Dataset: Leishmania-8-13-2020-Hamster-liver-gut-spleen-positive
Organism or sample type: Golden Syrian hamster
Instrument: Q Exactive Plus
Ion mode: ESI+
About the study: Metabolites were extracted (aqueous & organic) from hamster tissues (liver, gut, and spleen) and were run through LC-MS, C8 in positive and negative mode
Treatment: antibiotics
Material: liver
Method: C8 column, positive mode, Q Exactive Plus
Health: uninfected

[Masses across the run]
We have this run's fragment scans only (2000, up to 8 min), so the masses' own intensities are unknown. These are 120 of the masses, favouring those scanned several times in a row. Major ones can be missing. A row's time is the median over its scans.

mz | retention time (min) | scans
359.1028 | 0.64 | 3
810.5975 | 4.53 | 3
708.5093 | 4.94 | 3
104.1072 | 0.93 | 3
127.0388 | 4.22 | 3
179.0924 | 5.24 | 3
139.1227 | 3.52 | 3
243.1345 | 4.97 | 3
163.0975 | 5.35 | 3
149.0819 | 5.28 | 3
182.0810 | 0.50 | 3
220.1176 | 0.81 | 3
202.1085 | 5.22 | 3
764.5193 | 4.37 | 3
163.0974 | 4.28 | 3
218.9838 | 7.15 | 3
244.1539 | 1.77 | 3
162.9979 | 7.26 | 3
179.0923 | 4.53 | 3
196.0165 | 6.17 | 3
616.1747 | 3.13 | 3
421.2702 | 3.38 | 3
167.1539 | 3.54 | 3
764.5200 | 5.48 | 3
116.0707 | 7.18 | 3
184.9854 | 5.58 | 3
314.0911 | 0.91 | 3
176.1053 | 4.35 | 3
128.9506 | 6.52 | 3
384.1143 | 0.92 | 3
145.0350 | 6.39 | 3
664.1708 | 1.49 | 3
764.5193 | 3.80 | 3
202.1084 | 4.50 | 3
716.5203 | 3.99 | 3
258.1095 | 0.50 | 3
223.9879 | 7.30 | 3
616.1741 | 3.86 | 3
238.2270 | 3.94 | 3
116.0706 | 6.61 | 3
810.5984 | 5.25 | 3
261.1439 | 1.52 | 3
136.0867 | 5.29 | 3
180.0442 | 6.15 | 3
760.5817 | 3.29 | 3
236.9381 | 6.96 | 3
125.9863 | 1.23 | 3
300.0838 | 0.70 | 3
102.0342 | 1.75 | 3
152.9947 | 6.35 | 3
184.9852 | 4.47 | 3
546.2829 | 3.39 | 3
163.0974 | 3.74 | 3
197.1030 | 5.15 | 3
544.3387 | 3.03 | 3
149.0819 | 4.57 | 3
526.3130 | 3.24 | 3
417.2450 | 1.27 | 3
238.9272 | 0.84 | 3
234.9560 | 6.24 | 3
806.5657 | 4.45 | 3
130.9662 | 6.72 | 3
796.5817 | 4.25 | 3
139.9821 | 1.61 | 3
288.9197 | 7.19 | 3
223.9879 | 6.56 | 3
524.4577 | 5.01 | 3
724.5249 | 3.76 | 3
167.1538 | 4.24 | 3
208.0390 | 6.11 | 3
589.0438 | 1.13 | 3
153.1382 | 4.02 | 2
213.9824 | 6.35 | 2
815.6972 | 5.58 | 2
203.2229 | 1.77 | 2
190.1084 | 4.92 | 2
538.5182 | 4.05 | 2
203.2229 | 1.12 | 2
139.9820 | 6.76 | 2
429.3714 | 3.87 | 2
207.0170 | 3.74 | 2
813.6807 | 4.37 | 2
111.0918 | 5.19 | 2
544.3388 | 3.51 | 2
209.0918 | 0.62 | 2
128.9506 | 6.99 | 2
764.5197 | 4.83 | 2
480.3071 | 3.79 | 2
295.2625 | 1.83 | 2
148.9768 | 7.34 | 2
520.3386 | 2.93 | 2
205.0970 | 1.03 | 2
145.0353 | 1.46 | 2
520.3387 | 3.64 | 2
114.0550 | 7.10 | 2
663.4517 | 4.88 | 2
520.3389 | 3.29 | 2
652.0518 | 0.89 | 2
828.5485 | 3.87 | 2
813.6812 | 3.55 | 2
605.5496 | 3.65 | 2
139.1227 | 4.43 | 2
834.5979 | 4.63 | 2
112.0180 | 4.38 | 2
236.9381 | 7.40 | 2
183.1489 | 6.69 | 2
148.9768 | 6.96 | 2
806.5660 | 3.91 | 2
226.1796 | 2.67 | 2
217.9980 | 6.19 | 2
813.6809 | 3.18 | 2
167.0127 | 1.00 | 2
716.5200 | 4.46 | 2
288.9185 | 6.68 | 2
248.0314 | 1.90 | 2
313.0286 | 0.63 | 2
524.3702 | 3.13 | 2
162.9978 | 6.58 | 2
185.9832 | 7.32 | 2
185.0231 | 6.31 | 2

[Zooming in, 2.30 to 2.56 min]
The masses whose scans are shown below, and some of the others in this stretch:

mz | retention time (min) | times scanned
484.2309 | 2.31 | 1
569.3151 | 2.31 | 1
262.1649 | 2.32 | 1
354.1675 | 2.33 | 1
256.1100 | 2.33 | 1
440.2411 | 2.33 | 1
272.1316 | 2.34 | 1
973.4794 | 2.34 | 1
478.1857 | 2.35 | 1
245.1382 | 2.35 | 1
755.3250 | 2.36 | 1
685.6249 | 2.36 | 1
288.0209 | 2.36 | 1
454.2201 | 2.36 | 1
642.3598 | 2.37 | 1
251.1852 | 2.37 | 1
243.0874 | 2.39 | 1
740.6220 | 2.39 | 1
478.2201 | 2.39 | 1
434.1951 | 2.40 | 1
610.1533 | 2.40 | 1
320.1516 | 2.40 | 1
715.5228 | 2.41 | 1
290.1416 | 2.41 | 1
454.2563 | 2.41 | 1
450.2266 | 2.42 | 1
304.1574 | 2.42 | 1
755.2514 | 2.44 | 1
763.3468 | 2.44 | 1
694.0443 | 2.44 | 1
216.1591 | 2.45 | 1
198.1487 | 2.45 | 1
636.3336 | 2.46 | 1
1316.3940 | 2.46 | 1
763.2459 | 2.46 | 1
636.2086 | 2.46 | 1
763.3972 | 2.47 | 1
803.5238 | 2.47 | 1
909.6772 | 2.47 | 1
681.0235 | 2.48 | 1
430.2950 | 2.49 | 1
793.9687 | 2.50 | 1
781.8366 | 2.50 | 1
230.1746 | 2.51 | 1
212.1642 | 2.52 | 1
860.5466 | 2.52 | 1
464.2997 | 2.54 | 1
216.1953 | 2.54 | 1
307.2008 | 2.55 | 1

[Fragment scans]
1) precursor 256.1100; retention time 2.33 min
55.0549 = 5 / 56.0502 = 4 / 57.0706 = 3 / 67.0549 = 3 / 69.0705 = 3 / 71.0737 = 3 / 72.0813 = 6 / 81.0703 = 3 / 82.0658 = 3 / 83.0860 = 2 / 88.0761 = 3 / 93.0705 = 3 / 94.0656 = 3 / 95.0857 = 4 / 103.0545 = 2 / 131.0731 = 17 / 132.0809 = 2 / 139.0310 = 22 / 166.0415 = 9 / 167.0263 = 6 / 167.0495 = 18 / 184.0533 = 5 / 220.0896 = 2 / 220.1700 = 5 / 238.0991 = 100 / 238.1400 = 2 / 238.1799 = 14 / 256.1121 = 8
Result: C13H18ClNO2, [M+H]+: Radafaxine or an isomer (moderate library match). O1CC(C)(C)NC(C)C1(O)c1cccc(Cl)c1.
Peak formulas, by exact mass:
256.1121 precursor
238.0991 C13H17ClNO+ loss of H2O
220.0896 C13H15ClN+ loss of 2 H2O
184.0533 C9H11ClNO+ loss of C4H8O
167.0495 C9H10ClN+•
167.0263 C9H8ClO+ loss of C4H11NO
166.0415 C9H9ClN+ loss of C4H10O2
139.0310 C8H8Cl+
132.0809 C9H10N+
131.0731 C9H9N+•
103.0545 C8H7+
72.0813 C4H10N+
56.0502 C3H6N+
55.0549 C4H7+

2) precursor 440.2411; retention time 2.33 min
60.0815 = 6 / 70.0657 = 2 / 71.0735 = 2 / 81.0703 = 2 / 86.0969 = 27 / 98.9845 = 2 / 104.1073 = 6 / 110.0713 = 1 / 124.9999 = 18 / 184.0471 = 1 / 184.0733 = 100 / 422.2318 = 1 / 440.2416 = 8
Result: Lipid PC 11:0 (C19H38NO8P, [M+H]+); chains and positions are not fixed.
Peak formulas, by exact mass:
440.2416 precursor
184.0733 C5H15NO4P+
124.9999 C2H6O4P+
104.1073 C5H14NO+
86.0969 C5H12N+
60.0815 C3H10N+

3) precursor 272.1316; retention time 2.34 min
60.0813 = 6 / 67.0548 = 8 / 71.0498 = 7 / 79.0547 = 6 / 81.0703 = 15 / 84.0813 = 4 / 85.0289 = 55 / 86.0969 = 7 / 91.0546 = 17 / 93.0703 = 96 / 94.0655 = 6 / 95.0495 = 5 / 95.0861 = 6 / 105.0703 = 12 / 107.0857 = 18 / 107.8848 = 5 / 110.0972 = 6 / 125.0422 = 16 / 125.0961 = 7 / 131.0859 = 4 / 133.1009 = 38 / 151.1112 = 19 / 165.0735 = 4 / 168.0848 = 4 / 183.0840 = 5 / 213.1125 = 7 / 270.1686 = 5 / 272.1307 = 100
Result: Candidate ion formulas, none certain: C13H22NO3S+ 0.59. If right, neutral C13H21NO3S, [M+H]+. Under C13H22NO3S+: assigned ions: 183.0840 C10H15OS+, 168.0848 C9H14NS+, 165.0735 C10H13S+, 151.1112 C10H15O+, 133.1009 C10H13+, 131.0859 C10H11+, 125.0961 C8H13O+, 125.0422 C7H9S+, 110.0972 C7H12N+, 107.0857 C8H11+, 105.0703 C8H9+, 95.0861 C7H11+, 95.0495 C6H7O+, 94.0655 C6H8N+, 93.0703 C7H9+, 91.0546 C7H7+, 86.0969 C5H12N+, 85.0289 C4H5O2+, 84.0813 C5H10N+, 81.0703 C6H9+, 79.0547 C6H7+, 71.0498 C4H7O+, 67.0548 C5H7+, 60.0813 C3H10N+. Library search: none.

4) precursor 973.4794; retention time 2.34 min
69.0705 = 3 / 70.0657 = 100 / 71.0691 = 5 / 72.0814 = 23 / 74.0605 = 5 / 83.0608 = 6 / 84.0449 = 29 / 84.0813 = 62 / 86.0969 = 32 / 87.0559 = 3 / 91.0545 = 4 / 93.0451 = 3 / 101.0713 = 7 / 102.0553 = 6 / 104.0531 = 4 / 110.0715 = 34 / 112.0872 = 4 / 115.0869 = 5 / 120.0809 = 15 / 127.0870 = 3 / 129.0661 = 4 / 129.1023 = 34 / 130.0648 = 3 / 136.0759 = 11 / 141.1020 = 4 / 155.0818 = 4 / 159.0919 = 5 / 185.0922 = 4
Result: Low-mass fragments fit 120.0809 C8H10N+, 102.0553 C4H8NO2+, 101.0713 C4H9N2O+, 86.0969 C5H12N+, 84.0813 C5H10N+, 84.0449 C4H6NO+, 83.0608 C4H7N2+, 74.0605 C3H8NO+, 72.0814 C4H10N+, 70.0657 C4H8N+. Formula: undetermined. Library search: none.

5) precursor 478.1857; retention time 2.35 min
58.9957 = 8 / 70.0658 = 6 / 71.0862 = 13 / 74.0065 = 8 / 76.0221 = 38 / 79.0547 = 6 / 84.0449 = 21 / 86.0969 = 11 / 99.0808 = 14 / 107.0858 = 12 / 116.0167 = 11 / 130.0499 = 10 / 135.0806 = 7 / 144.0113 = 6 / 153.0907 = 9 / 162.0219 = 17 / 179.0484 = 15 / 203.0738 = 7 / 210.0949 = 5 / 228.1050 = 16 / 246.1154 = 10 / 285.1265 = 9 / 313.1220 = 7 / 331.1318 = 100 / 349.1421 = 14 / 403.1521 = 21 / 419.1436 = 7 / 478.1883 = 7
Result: C19H32N3O9S+; most likely C19H31N3O9S as [M+H]+. No structure assigned. Likely class: Carboxylic acids and derivatives.
Peak formulas, by exact mass:
478.1883 precursor
403.1521 C17H27N2O7S+ loss of C2H5NO2
349.1421 C14H25N2O6S+
331.1318 C14H23N2O5S+
313.1220 C14H21N2O4S+
285.1265 C13H21N2O3S+
246.1154 C11H20NO3S+
228.1050 C11H18NO2S+
210.0949 C11H16NOS+
203.0738 C9H15O3S+
179.0484 C5H11N2O3S+
162.0219 C5H8NO3S+
153.0907 C9H13O2+
144.0113 C5H6NO2S+
135.0806 C9H11O+
130.0499 C5H8NO3+
116.0167 C4H6NOS+
107.0858 C8H11+
99.0808 C6H11O+
86.0969 C5H12N+
84.0449 C4H6NO+
79.0547 C6H7+
76.0221 C2H6NS+
74.0065 C2H4NS+
71.0862 C5H11+
70.0658 C4H8N+
58.9957 C2H3S+
Chance of each structure for C19H31N3O9S [M+H]+:
0.05 CCCCCC(=O)C(CC(=O)O)SCC(NC(=O)CCC(N)C(=O)O)C(=O)NCC(=O)O (in silico)
0.04 NC(CCC(=O)NC(CSC1CC(=O)OC1CCCCCO)C(=O)NCC(=O)O)C(=O)O (in silico)
0.03 CCCCCC(=O)CC(SCC(NC(=O)CCC(N)C(=O)O)C(=O)NCC(=O)O)C(=O)O (in silico)
0.88 none of these

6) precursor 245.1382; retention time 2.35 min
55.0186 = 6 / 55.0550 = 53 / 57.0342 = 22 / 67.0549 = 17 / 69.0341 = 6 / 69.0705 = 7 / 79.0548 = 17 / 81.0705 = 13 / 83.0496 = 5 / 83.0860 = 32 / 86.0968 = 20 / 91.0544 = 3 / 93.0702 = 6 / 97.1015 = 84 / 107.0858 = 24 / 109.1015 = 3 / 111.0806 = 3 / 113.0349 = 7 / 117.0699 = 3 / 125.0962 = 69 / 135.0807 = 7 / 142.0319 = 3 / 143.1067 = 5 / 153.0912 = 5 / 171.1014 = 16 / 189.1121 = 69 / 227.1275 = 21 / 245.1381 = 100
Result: Ion C12H21O5+; neutral C12H20O5, RDBE 3; structure open.
Peak formulas, by exact mass:
245.1381 precursor
227.1275 C12H19O4+ loss of H2O
189.1121 C9H17O4+ loss of C3H4O
171.1014 C9H15O3+ loss of C3H6O2
153.0912 C9H13O2+ loss of C3H8O3
143.1067 C8H15O2+
135.0807 C9H11O+
125.0962 C8H13O+
107.0858 C8H11+
97.1015 C7H13+
93.0702 C7H9+
83.0860 C6H11+
83.0496 C5H7O+
81.0705 C6H9+
79.0548 C6H7+
69.0705 C5H9+
69.0341 C4H5O+
67.0549 C5H7+
57.0342 C3H5O+
55.0550 C4H7+
55.0186 C3H3O+

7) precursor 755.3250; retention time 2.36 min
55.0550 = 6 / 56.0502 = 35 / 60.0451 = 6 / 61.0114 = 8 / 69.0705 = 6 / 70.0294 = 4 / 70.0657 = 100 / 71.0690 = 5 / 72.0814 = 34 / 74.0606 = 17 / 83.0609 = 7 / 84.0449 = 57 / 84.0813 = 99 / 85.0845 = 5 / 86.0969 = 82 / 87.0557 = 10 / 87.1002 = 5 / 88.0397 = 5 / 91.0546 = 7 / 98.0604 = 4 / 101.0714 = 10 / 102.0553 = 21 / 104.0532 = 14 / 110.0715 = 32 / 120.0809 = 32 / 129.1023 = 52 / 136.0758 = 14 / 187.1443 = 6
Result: Low-mass fragments fit 120.0809 C8H10N+, 102.0553 C4H8NO2+, 101.0714 C4H9N2O+, 91.0546 C7H7+, 87.0557 C3H7N2O+, 86.0969 C5H12N+, 84.0813 C5H10N+, 84.0449 C4H6NO+, 83.0609 C4H7N2+, 74.0606 C3H8NO+, 72.0814 C4H10N+, 70.0657 C4H8N+, 69.0705 C5H9+, 60.0451 C2H6NO+, 56.0502 C3H6N+, 55.0550 C4H7+. Candidate ion formulas, none certain: C33H51N6O12S+ 0.49; C27H55N4O18S+ 0.49. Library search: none.

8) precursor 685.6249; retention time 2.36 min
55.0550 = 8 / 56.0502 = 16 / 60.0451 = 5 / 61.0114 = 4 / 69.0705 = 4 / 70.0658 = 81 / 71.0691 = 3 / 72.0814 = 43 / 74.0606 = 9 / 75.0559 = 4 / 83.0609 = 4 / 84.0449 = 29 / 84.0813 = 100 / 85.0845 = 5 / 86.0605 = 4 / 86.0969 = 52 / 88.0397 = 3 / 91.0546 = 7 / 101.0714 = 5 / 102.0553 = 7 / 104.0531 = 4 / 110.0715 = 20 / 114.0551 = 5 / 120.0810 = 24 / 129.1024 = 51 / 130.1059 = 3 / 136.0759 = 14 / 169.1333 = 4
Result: Low-mass fragments fit 120.0810 C8H10N+, 114.0551 C5H8NO2+, 102.0553 C4H8NO2+, 101.0714 C4H9N2O+, 91.0546 C7H7+, 86.0969 C5H12N+, 84.0813 C5H10N+, 84.0449 C4H6NO+, 74.0606 C3H8NO+, 72.0814 C4H10N+, 70.0658 C4H8N+, 56.0502 C3H6N+, 55.0550 C4H7+. Candidate ion formulas, none certain: C41H85N2O3S+ 0.17. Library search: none.

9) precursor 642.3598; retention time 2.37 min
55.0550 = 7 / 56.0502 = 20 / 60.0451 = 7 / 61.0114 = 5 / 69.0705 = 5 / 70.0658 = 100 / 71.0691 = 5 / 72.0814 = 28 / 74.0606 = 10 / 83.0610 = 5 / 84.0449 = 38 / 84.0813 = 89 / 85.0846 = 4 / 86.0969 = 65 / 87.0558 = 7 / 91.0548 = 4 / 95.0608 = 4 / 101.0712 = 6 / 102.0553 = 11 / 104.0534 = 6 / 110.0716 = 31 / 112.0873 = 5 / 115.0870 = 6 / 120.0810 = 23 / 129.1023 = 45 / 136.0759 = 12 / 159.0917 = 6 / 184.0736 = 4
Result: Low-mass fragments fit 159.0917 C10H11N2+, 120.0810 C8H10N+, 115.0870 C5H11N2O+, 102.0553 C4H8NO2+, 101.0712 C4H9N2O+, 87.0558 C3H7N2O+, 86.0969 C5H12N+, 84.0813 C5H10N+, 84.0449 C4H6NO+, 74.0606 C3H8NO+, 72.0814 C4H10N+, 70.0658 C4H8N+, 69.0705 C5H9+, 60.0451 C2H6NO+, 56.0502 C3H6N+, 55.0550 C4H7+. Formula: undetermined. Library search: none.

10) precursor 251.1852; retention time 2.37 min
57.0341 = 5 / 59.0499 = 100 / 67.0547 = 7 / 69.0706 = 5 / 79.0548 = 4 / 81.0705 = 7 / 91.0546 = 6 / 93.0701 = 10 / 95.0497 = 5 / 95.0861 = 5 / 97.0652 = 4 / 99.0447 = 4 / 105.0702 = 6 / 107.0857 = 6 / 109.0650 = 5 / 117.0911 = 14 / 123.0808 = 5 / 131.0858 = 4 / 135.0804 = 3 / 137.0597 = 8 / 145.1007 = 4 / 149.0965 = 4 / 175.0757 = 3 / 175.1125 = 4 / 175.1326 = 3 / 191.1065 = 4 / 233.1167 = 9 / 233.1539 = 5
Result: C12H27O5+; most likely C12H26O5 as [M+H]+. No structure assigned. Likely class: Organooxygen compounds.
Peak formulas, by exact mass:
131.0858 C10H11+
123.0808 C8H11O+
117.0911 C6H13O2+
109.0650 C7H9O+
107.0857 C8H11+
105.0702 C8H9+
99.0447 C5H7O2+
95.0861 C7H11+
95.0497 C6H7O+
93.0701 C7H9+
91.0546 C7H7+
81.0705 C6H9+
79.0548 C6H7+
69.0706 C5H9+
67.0547 C5H7+
59.0499 C3H7O+
57.0341 C3H5O+
Chance of each structure for C12H26O5 [M+H]+:
0.48 Tetrapropylene glycol, CC(O)COC(C)COC(C)COC(C)CO
0.05 CC(O)COCC(C)OC(C)COCC(C)O
0.04 1-[2-[2-(2-hydroxypropoxy)propoxy]propoxy]propan-2-ol, CC(O)COCC(C)OCC(C)OCC(C)O
0.04 CC(O)COC(C)COCC(C)OCC(C)O
0.39 none of these

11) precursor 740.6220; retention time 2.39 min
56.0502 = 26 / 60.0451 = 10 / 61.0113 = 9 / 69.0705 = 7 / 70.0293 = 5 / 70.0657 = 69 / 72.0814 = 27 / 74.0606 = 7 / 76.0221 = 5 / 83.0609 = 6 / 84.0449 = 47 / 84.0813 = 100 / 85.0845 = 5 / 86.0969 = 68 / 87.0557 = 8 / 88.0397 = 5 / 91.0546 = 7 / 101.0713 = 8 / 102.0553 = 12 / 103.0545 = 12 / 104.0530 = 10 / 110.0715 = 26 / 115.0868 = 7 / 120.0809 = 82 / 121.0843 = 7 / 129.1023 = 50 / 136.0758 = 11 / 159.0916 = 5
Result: Low-mass fragments fit 159.0916 C10H11N2+, 120.0809 C8H10N+, 115.0868 C5H11N2O+, 103.0545 C8H7+, 102.0553 C4H8NO2+, 101.0713 C4H9N2O+, 91.0546 C7H7+, 88.0397 C3H6NO2+, 87.0557 C3H7N2O+, 86.0969 C5H12N+, 84.0813 C5H10N+, 84.0449 C4H6NO+, 83.0609 C4H7N2+, 74.0606 C3H8NO+, 72.0814 C4H10N+, 70.0657 C4H8N+, 69.0705 C5H9+, 60.0451 C2H6NO+, 56.0502 C3H6N+. Formula: undetermined. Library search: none.

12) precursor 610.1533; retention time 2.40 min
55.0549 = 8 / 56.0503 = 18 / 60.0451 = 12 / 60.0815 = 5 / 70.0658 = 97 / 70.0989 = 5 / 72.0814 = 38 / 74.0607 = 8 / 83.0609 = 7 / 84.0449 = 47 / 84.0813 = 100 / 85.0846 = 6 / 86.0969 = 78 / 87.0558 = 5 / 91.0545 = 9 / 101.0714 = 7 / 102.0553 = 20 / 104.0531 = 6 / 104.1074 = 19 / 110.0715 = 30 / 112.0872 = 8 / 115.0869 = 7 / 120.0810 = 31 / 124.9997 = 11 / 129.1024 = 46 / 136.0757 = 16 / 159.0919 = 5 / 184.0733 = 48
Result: Low-mass fragments fit 120.0810 C8H10N+, 115.0869 C5H11N2O+, 104.1074 C5H14NO+, 102.0553 C4H8NO2+, 101.0714 C4H9N2O+, 91.0545 C7H7+, 87.0558 C3H7N2O+, 86.0969 C5H12N+, 84.0813 C5H10N+, 84.0449 C4H6NO+, 83.0609 C4H7N2+, 74.0607 C3H8NO+, 72.0814 C4H10N+, 70.0658 C4H8N+, 60.0451 C2H6NO+, 56.0503 C3H6N+, 55.0549 C4H7+. Formula: undetermined. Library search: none.

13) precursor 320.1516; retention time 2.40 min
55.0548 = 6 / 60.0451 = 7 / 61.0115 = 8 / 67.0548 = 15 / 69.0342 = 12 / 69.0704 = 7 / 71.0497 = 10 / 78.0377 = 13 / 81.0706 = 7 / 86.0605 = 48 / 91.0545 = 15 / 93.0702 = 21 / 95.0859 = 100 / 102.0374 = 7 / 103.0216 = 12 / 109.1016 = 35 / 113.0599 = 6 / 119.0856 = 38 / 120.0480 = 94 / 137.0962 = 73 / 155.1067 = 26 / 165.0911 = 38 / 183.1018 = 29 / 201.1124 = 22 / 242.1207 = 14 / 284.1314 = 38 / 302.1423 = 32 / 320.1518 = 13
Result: C14H26NO5S+; most likely C14H25NO5S as [M+H]+. No structure assigned.
Peak formulas, by exact mass:
320.1518 precursor
302.1423 C14H24NO4S+ loss of H2O
284.1314 C14H22NO3S+ loss of 2 H2O
242.1207 C12H20NO2S+ loss of C2H6O3
201.1124 C10H17O4+
183.1018 C10H15O3+
165.0911 C10H13O2+
155.1067 C9H15O2+
137.0962 C9H13O+
120.0480 C4H10NOS+
119.0856 C9H11+
113.0599 C6H9O2+
109.1016 C8H13+
103.0216 C4H7OS+
102.0374 C4H8NS+
95.0859 C7H11+
93.0702 C7H9+
91.0545 C7H7+
86.0605 C4H8NO+
81.0706 C6H9+
78.0377 C2H8NS+
71.0497 C4H7O+
69.0704 C5H9+
69.0342 C4H5O+
67.0548 C5H7+
61.0115 C2H5S+
60.0451 C2H6NO+
55.0548 C4H7+

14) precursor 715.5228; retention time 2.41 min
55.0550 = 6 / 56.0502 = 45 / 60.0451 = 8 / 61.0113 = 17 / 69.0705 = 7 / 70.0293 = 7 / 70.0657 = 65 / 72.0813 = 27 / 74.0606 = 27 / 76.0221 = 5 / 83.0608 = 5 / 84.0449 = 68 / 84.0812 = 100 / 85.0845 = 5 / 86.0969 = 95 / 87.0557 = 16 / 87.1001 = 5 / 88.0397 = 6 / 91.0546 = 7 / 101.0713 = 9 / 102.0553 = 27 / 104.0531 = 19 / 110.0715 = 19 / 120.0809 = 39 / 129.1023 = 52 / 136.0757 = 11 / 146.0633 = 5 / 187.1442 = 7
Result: Low-mass fragments fit 120.0809 C8H10N+, 102.0553 C4H8NO2+, 101.0713 C4H9N2O+, 91.0546 C7H7+, 88.0397 C3H6NO2+, 87.0557 C3H7N2O+, 86.0969 C5H12N+, 84.0812 C5H10N+, 84.0449 C4H6NO+, 74.0606 C3H8NO+, 72.0813 C4H10N+, 70.0657 C4H8N+, 70.0293 C3H4NO+, 69.0705 C5H9+, 60.0451 C2H6NO+, 56.0502 C3H6N+, 55.0550 C4H7+. Formula: undetermined. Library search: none.

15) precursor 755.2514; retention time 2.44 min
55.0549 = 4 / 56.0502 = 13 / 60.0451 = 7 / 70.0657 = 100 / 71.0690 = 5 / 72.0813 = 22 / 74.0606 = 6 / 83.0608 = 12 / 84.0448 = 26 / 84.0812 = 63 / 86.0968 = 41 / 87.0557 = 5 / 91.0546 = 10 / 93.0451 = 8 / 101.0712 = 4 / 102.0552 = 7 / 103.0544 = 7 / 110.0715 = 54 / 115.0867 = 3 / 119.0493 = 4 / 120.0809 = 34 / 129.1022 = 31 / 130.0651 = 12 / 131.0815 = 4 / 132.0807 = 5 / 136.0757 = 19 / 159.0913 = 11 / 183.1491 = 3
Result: Low-mass fragments fit 159.0913 C10H11N2+, 132.0807 C9H10N+, 130.0651 C9H8N+, 120.0809 C8H10N+, 103.0544 C8H7+, 102.0552 C4H8NO2+, 93.0451 C5H5N2+, 91.0546 C7H7+, 86.0968 C5H12N+, 84.0812 C5H10N+, 84.0448 C4H6NO+, 83.0608 C4H7N2+, 74.0606 C3H8NO+, 72.0813 C4H10N+, 70.0657 C4H8N+, 60.0451 C2H6NO+, 56.0502 C3H6N+. Formula: undetermined. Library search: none.

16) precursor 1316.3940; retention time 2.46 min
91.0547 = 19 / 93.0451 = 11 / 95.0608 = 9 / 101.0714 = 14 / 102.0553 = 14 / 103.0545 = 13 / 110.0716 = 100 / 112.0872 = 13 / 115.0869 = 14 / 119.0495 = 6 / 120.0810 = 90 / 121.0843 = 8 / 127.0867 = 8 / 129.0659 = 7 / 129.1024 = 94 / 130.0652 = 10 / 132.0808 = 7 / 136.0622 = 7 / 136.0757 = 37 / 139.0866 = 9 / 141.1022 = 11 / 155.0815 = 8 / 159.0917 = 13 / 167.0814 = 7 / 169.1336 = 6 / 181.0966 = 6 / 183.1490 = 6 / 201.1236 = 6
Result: Low-mass fragments fit 159.0917 C10H11N2+, 132.0808 C9H10N+, 130.0652 C9H8N+, 129.0659 C5H9N2O2+, 120.0810 C8H10N+, 115.0869 C5H11N2O+, 103.0545 C8H7+, 102.0553 C4H8NO2+, 101.0714 C4H9N2O+, 95.0608 C5H7N2+, 93.0451 C5H5N2+, 91.0547 C7H7+. Formula: undetermined. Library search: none.

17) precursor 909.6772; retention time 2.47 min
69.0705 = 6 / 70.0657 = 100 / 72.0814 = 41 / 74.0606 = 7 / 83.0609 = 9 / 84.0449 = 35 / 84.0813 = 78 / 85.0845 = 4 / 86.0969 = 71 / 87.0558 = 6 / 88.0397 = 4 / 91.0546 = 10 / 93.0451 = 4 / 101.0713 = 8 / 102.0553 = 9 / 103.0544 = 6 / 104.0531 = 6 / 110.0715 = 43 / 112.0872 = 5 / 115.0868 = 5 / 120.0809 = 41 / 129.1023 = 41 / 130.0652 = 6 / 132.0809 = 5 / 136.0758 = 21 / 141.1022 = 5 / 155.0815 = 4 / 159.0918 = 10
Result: Low-mass fragments fit 159.0918 C10H11N2+, 130.0652 C9H8N+, 120.0809 C8H10N+, 115.0868 C5H11N2O+, 103.0544 C8H7+, 102.0553 C4H8NO2+, 101.0713 C4H9N2O+, 91.0546 C7H7+, 87.0558 C3H7N2O+, 86.0969 C5H12N+, 84.0813 C5H10N+, 84.0449 C4H6NO+, 83.0609 C4H7N2+, 74.0606 C3H8NO+, 72.0814 C4H10N+, 70.0657 C4H8N+, 69.0705 C5H9+. Formula: undetermined. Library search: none.

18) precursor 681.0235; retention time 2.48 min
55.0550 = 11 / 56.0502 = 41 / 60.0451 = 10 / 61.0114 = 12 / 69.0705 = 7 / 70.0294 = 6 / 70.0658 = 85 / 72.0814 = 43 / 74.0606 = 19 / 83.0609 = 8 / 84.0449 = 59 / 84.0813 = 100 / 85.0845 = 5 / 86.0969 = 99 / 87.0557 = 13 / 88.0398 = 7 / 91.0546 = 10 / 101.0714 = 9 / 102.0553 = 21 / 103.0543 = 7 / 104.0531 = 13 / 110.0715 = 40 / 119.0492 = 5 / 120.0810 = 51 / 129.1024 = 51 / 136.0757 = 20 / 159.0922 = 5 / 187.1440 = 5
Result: Low-mass fragments fit 120.0810 C8H10N+, 103.0543 C8H7+, 102.0553 C4H8NO2+, 101.0714 C4H9N2O+, 91.0546 C7H7+, 88.0398 C3H6NO2+, 87.0557 C3H7N2O+, 86.0969 C5H12N+, 84.0813 C5H10N+, 84.0449 C4H6NO+, 83.0609 C4H7N2+, 74.0606 C3H8NO+, 72.0814 C4H10N+, 70.0658 C4H8N+, 70.0294 C3H4NO+, 69.0705 C5H9+, 60.0451 C2H6NO+, 56.0502 C3H6N+, 55.0550 C4H7+. Formula: undetermined. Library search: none.

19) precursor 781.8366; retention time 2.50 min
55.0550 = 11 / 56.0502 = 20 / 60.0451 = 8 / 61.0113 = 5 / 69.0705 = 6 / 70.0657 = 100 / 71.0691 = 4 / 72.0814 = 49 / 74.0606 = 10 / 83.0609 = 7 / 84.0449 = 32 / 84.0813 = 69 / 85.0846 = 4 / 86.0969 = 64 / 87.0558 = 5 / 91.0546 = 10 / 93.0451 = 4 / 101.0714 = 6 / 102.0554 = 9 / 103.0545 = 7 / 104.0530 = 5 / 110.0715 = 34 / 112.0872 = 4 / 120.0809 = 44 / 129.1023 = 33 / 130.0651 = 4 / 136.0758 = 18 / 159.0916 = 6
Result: Low-mass fragments fit 159.0916 C10H11N2+, 120.0809 C8H10N+, 103.0545 C8H7+, 102.0554 C4H8NO2+, 101.0714 C4H9N2O+, 91.0546 C7H7+, 87.0558 C3H7N2O+, 86.0969 C5H12N+, 84.0813 C5H10N+, 84.0449 C4H6NO+, 83.0609 C4H7N2+, 74.0606 C3H8NO+, 72.0814 C4H10N+, 70.0657 C4H8N+, 69.0705 C5H9+, 60.0451 C2H6NO+, 56.0502 C3H6N+, 55.0550 C4H7+. Formula: undetermined. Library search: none.

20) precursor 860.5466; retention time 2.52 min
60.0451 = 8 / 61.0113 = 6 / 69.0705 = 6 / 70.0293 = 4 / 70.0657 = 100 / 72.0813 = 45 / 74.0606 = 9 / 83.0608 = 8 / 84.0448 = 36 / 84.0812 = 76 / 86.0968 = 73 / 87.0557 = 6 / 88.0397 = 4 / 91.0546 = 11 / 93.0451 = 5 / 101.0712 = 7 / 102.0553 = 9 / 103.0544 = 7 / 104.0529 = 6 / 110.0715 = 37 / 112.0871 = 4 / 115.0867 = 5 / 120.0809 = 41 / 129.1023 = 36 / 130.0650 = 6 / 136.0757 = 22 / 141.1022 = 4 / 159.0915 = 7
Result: Low-mass fragments fit 159.0915 C10H11N2+, 130.0650 C9H8N+, 120.0809 C8H10N+, 115.0867 C5H11N2O+, 103.0544 C8H7+, 102.0553 C4H8NO2+, 101.0712 C4H9N2O+, 93.0451 C5H5N2+, 91.0546 C7H7+, 87.0557 C3H7N2O+, 86.0968 C5H12N+, 84.0812 C5H10N+, 84.0448 C4H6NO+, 83.0608 C4H7N2+, 74.0606 C3H8NO+, 72.0813 C4H10N+, 70.0657 C4H8N+, 69.0705 C5H9+, 60.0451 C2H6NO+. Formula: undetermined. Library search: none.

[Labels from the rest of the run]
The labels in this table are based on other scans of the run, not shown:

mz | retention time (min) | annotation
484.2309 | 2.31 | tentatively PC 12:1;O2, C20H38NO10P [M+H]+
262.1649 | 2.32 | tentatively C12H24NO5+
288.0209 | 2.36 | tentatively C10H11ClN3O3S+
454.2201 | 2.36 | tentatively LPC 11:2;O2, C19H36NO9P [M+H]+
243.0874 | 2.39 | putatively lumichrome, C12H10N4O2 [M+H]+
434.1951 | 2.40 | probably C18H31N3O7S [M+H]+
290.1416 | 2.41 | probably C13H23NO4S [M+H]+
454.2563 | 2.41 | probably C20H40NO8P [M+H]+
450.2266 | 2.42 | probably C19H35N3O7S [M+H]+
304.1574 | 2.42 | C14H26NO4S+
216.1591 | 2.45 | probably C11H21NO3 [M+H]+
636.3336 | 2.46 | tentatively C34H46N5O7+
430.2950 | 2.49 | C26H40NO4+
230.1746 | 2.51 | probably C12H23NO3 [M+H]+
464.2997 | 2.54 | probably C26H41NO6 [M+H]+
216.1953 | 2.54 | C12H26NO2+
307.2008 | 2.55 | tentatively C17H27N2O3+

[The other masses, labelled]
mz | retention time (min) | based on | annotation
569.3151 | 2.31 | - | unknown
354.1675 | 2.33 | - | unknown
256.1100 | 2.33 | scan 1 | tentatively Radafaxine or an isomer, C13H18ClNO2 [M+H]+
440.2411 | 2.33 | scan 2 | PC 11:0, C19H38NO8P [M+H]+
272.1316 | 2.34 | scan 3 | unknown
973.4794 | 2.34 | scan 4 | unknown
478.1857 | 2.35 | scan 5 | probably C19H31N3O9S [M+H]+
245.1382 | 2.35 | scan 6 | C12H21O5+
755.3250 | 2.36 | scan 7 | unknown
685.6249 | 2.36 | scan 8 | unknown
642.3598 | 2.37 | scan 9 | unknown
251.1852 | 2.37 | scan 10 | probably C12H26O5 [M+H]+
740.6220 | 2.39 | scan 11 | unknown
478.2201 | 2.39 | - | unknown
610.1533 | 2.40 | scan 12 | unknown
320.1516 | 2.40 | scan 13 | probably C14H25NO5S [M+H]+
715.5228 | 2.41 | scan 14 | unknown
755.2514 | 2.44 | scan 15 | unknown
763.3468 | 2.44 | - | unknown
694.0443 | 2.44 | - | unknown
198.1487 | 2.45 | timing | probably [M+H-H2O]+ of the molecule that gives 216.1591 (C11H21NO3)
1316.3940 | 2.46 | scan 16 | unknown
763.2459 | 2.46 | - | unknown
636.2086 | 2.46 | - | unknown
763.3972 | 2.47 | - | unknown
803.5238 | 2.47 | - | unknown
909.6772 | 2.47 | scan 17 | unknown
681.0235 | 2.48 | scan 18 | unknown
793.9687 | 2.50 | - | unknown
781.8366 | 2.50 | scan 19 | unknown
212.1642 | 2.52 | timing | probably [M+H-H2O]+ of the molecule that gives 230.1746 (C12H23NO3)
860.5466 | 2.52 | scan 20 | unknown

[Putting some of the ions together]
- At 2.45 min, 2 masses probably come from one molecule, C11H21NO3: 216.1591 [M+H]+ and 198.1487 [M+H-H2O]+.
- At 2.51 min, 2 masses probably come from one molecule, C12H23NO3: 230.1746 [M+H]+ and 212.1642 [M+H-H2O]+.